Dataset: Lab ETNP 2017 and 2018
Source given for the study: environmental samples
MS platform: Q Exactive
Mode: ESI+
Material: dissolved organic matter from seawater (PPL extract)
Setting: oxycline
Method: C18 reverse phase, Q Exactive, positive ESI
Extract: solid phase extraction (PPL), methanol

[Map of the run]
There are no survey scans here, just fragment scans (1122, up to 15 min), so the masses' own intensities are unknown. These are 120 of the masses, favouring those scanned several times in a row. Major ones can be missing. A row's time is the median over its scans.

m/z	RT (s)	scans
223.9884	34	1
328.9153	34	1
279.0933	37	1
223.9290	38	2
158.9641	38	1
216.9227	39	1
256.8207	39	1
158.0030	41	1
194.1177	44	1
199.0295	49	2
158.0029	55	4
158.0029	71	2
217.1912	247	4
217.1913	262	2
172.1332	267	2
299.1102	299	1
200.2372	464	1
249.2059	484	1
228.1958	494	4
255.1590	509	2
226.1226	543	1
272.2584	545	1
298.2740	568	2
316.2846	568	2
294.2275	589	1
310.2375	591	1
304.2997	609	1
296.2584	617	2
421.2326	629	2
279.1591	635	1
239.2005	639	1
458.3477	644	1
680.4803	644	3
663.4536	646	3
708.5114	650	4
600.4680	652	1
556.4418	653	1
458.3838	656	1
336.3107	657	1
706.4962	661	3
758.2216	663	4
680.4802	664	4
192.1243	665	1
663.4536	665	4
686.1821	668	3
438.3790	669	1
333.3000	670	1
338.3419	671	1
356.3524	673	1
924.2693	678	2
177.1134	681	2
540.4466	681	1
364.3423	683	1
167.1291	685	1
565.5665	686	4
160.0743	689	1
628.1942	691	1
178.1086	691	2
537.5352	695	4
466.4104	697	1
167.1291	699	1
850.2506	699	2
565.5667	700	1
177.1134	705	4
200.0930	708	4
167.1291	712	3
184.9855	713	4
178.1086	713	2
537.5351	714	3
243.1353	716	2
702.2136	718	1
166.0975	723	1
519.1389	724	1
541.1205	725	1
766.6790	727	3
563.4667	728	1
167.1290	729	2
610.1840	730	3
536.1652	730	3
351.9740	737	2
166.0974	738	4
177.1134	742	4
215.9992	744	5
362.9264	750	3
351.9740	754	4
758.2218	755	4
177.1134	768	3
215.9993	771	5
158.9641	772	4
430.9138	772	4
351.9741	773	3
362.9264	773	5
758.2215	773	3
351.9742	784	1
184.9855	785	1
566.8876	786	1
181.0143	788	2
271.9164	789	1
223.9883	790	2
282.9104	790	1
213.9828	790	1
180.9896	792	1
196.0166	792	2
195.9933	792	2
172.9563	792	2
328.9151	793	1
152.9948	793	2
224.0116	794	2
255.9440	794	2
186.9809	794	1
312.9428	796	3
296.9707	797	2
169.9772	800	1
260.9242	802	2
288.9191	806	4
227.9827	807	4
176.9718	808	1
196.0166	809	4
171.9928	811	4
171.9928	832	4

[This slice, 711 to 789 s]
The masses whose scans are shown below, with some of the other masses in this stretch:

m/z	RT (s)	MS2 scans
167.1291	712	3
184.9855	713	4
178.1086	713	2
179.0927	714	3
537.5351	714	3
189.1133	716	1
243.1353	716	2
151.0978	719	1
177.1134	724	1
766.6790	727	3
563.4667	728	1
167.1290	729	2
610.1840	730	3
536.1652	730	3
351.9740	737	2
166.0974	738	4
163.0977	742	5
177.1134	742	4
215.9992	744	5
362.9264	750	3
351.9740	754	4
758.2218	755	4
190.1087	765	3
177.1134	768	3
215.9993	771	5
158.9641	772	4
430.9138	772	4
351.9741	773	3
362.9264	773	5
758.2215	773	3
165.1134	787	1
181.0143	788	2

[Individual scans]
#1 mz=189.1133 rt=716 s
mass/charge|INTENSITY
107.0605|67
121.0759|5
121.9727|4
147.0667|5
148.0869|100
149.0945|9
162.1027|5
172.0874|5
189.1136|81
Ion formula C10H13N4+; adduct and structure open.
Fragment ions: m/z 107.0605 C6H7N2+ (loss of C4H6N2) | m/z 121.0759 C7H9N2+ (loss of C3H4N2) | m/z 147.0667 C7H7N4+ (loss of C3H6) | m/z 148.0869 C8H10N3+ (loss of C2H3N) | m/z 162.1027 C9H12N3+ (loss of HCN) | m/z 172.0874 C10H10N3+ (loss of NH3) | m/z 189.1136 C10H13N4+ precursor

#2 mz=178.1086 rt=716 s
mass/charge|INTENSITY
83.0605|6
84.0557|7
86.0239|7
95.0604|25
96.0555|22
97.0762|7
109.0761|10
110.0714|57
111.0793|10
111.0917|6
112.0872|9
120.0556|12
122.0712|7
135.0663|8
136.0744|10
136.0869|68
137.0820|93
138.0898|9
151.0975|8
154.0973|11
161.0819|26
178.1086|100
Ion formula C8H12N5+; adduct and structure open.
Fragment ions: m/z 83.0605 C4H7N2+ (loss of C4H5N3) | m/z 84.0557 C3H6N3+ (loss of C5H6N2) | m/z 95.0604 C5H7N2+ (loss of C3H5N3) | m/z 96.0555 C4H6N3+ (loss of C4H6N2) | m/z 97.0762 C5H9N2+ (loss of C3H3N3) | m/z 109.0761 C6H9N2+ (loss of C2H3N3) | m/z 110.0714 C5H8N3+ (loss of C3H4N2) | m/z 111.0917 C6H11N2+ (loss of C2HN3) | m/z 112.0872 C5H10N3+ (loss of C3H2N2) | m/z 120.0556 C6H6N3+ (loss of C2H6N2) | m/z 122.0712 C6H8N3+ (loss of C2H4N2) | m/z 135.0663 C6H7N4+ (loss of C2H5N) | m/z 136.0744 C6H8N4+• | m/z 136.0869 C7H10N3+ (loss of CH2N2) | m/z 137.0820 C6H9N4+ (loss of C2H3N) | m/z 151.0975 C7H11N4+ (loss of HCN) | m/z 161.0819 C8H9N4+ (loss of NH3) | m/z 178.1086 C8H12N5+ precursor

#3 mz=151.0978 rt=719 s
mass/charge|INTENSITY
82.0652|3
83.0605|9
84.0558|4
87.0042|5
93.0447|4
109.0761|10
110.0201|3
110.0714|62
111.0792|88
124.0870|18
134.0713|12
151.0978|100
Ion formula C7H11N4+; adduct and structure open.
Fragment ions: m/z 83.0605 C4H7N2+ (loss of C3H4N2) | m/z 84.0558 C3H6N3+ (loss of C4H5N) | m/z 93.0447 C5H5N2+ (loss of C2H6N2) | m/z 109.0761 C6H9N2+ (loss of CH2N2) | m/z 110.0714 C5H8N3+ (loss of C2H3N) | m/z 124.0870 C6H10N3+ (loss of HCN) | m/z 134.0713 C7H8N3+ (loss of NH3) | m/z 151.0978 C7H11N4+ precursor

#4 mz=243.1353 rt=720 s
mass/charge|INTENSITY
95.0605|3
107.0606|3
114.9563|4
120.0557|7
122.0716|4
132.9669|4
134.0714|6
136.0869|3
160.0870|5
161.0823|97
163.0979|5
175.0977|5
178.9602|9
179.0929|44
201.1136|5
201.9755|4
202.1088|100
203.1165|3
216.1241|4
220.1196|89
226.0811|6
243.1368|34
Ion formula C12H15N6+; adduct and structure open. This ion alone may not settle the call.
Fragment ions: m/z 120.0557 C6H6N3+ (loss of C6H9N3) | m/z 134.0714 C7H8N3+ (loss of C5H7N3) | m/z 160.0870 C9H10N3+ (loss of C3H5N3) | m/z 161.0823 C8H9N4+ (loss of C4H6N2) | m/z 163.0979 C8H11N4+ (loss of C4H4N2) | m/z 175.0977 C9H11N4+ (loss of C3H4N2) | m/z 201.1136 C11H13N4+ (loss of CH2N2) | m/z 202.1088 C10H12N5+ (loss of C2H3N) | m/z 216.1241 C11H14N5+ (loss of HCN) | m/z 243.1368 C12H15N6+ precursor

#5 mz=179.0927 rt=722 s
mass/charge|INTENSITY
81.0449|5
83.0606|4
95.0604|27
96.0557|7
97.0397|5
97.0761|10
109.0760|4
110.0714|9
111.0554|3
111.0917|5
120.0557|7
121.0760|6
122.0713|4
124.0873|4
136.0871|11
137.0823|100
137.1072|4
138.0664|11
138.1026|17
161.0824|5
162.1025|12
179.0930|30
Ion formula C8H11N4O+; adduct and structure open.
Fragment ions: m/z 81.0449 C4H5N2+ (loss of C4H6N2O) | m/z 83.0606 C4H7N2+ (loss of C4H4N2O) | m/z 95.0604 C5H7N2+ (loss of C3H4N2O) | m/z 96.0557 C4H6N3+ (loss of C4H5NO) | m/z 97.0397 C4H5N2O+ (loss of C4H6N2) | m/z 97.0761 C5H9N2+ (loss of C3H2N2O) | m/z 110.0714 C5H8N3+ (loss of C3H3NO) | m/z 111.0917 C6H11N2+ (loss of C2N2O) | m/z 120.0557 C6H6N3+ (loss of C2H5NO) | m/z 121.0760 C7H9N2+ (loss of CH2N2O) | m/z 122.0713 C6H8N3+ (loss of C2H3NO) | m/z 136.0871 C7H10N3+ (loss of HNCO) | m/z 137.0823 C6H9N4+ (loss of C2H2O) | m/z 138.0664 C6H8N3O+ (loss of C2H3N) | m/z 161.0824 C8H9N4+ (loss of H2O) | m/z 179.0930 C8H11N4O+ precursor

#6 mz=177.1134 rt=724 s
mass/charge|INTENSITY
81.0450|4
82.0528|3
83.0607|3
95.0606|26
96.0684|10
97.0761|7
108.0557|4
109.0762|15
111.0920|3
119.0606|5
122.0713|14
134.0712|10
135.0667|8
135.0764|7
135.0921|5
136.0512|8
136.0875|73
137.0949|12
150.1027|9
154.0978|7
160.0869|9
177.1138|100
Ion formula C9H13N4+; adduct and structure open.
Fragment ions: m/z 81.0450 C4H5N2+ (loss of C5H8N2) | m/z 83.0607 C4H7N2+ (loss of C5H6N2) | m/z 95.0606 C5H7N2+ (loss of C4H6N2) | m/z 97.0761 C5H9N2+ (loss of C4H4N2) | m/z 108.0557 C5H6N3+ (loss of C4H7N) | m/z 109.0762 C6H9N2+ (loss of C3H4N2) | m/z 111.0920 C6H11N2+ (loss of C3H2N2) | m/z 119.0606 C7H7N2+ (loss of C2H6N2) | m/z 122.0713 C6H8N3+ (loss of C3H5N) | m/z 134.0712 C7H8N3+ (loss of C2H5N) | m/z 135.0667 C6H7N4+ (loss of C3H6) | m/z 135.0921 C8H11N2+ (loss of CH2N2) | m/z 136.0875 C7H10N3+ (loss of C2H3N) | m/z 137.0949 C7H11N3+• | m/z 150.1027 C8H12N3+ (loss of HCN) | m/z 160.0869 C9H10N3+ (loss of NH3) | m/z 177.1138 C9H13N4+ precursor

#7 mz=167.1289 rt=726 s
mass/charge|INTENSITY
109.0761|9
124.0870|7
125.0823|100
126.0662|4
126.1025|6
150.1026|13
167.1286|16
C8H15N4+; most likely C8H14N4 as [M+H]+. No structure assigned.
Fragment ions: m/z 109.0761 C6H9N2+ (loss of C2H6N2) | m/z 124.0870 C6H10N3+ (loss of C2H5N) | m/z 125.0823 C5H9N4+ (loss of C3H6) | m/z 126.1025 C6H12N3+ (loss of C2H3N) | m/z 150.1026 C8H12N3+ (loss of NH3) | m/z 167.1286 C8H15N4+ precursor

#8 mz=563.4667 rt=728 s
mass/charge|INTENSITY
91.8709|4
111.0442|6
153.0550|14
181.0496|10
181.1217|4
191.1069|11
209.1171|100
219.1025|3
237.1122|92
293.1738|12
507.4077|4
C35H63O5+; most likely C35H62O5 as [M+H]+. No structure assigned.
Fragment ions: m/z 111.0442 C6H7O2+ | m/z 153.0550 C8H9O3+ | m/z 181.0496 C9H9O4+ | m/z 191.1069 C12H15O2+ | m/z 209.1171 C12H17O3+ | m/z 237.1122 C13H17O4+

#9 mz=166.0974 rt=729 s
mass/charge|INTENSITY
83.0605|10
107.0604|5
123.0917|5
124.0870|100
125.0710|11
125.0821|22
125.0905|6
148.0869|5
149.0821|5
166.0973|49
C8H12N3O+; most likely C8H11N3O as [M+H]+. No structure assigned.
Fragment ions: m/z 83.0605 C4H7N2+ (loss of C4H5NO) | m/z 107.0604 C6H7N2+ (loss of C2H5NO) | m/z 123.0917 C7H11N2+ (loss of HNCO) | m/z 124.0870 C6H10N3+ (loss of C2H2O) | m/z 125.0710 C6H9N2O+ (loss of C2H3N) | m/z 148.0869 C8H10N3+ (loss of H2O) | m/z 166.0973 C8H12N3O+ precursor
Ranked candidates for C8H11N3O [M+H]+: N-(2,5-dimethylpyrimidin-4-yl)acetamide, CC(=O)Nc1nc(C)ncc1C (in silico) (9%) | CC(=O)Nc1cnc(C)nc1C (in silico) (4%) | CC(=O)Nc1nc(C)cnc1C (in silico) (4%) | other (83%)

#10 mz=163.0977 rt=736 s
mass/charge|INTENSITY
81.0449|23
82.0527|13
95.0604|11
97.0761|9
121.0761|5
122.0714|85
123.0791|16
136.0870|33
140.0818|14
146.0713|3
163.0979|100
Ion formula C8H11N4+; adduct and structure open.
Fragment ions: m/z 81.0449 C4H5N2+ (loss of C4H6N2) | m/z 95.0604 C5H7N2+ (loss of C3H4N2) | m/z 97.0761 C5H9N2+ (loss of C3H2N2) | m/z 121.0761 C7H9N2+ (loss of CH2N2) | m/z 122.0714 C6H8N3+ (loss of C2H3N) | m/z 123.0791 C6H9N3+• | m/z 136.0870 C7H10N3+ (loss of HCN) | m/z 163.0979 C8H11N4+ precursor

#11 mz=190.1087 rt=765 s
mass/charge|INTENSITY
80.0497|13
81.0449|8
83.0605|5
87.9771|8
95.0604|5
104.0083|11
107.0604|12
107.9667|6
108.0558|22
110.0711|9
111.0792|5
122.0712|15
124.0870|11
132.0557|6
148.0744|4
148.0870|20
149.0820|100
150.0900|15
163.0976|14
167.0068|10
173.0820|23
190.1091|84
Ion formula C9H12N5+; adduct and structure open.
Fragment ions: m/z 80.0497 C5H6N+ (loss of C4H6N4) | m/z 81.0449 C4H5N2+ (loss of C5H7N3) | m/z 83.0605 C4H7N2+ (loss of C5H5N3) | m/z 95.0604 C5H7N2+ (loss of C4H5N3) | m/z 107.0604 C6H7N2+ (loss of C3H5N3) | m/z 108.0558 C5H6N3+ (loss of C4H6N2) | m/z 110.0711 C5H8N3+ (loss of C4H4N2) | m/z 122.0712 C6H8N3+ (loss of C3H4N2) | m/z 124.0870 C6H10N3+ (loss of C3H2N2) | m/z 132.0557 C7H6N3+ (loss of C2H6N2) | m/z 148.0870 C8H10N3+ (loss of CH2N2) | m/z 149.0820 C7H9N4+ (loss of C2H3N) | m/z 150.0900 C7H10N4+• | m/z 163.0976 C8H11N4+ (loss of HCN) | m/z 173.0820 C9H9N4+ (loss of NH3) | m/z 190.1091 C9H12N5+ precursor

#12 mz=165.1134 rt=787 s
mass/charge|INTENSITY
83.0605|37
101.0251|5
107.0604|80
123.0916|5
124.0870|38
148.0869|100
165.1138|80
Ion formula C8H13N4+; adduct and structure open.
Fragment ions: m/z 83.0605 C4H7N2+ (loss of C4H6N2) | m/z 107.0604 C6H7N2+ (loss of C2H6N2) | m/z 123.0916 C7H11N2+ (loss of CH2N2) | m/z 124.0870 C6H10N3+ (loss of C2H3N) | m/z 148.0869 C8H10N3+ (loss of NH3) | m/z 165.1138 C8H13N4+ precursor

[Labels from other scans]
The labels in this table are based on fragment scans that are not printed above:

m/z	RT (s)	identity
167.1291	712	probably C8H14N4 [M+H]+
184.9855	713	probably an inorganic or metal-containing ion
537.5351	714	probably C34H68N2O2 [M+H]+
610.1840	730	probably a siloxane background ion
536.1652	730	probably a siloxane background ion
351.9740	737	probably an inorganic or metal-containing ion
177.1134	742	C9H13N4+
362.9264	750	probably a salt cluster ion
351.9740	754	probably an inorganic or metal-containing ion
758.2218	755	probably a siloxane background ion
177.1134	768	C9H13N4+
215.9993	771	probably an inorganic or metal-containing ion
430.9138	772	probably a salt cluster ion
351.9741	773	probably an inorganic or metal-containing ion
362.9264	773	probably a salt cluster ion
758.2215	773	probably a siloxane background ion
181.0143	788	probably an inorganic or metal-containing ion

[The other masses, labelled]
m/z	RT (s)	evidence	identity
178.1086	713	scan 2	C8H12N5+
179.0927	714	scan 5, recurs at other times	C8H11N4O+ (perhaps background, or a peak's tail)
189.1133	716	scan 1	C10H13N4+
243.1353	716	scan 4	probably C12H15N6+
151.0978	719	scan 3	C7H11N4+
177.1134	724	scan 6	C9H13N4+
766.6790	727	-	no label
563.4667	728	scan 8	probably C35H62O5 [M+H]+
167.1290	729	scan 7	probably C8H14N4 [M+H]+
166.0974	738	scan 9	probably C8H11N3O [M+H]+
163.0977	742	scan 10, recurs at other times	C8H11N4+ (perhaps background, or a peak's tail)
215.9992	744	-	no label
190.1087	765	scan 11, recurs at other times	C9H12N5+ (perhaps background, or a peak's tail)
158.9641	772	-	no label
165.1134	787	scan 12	C8H13N4+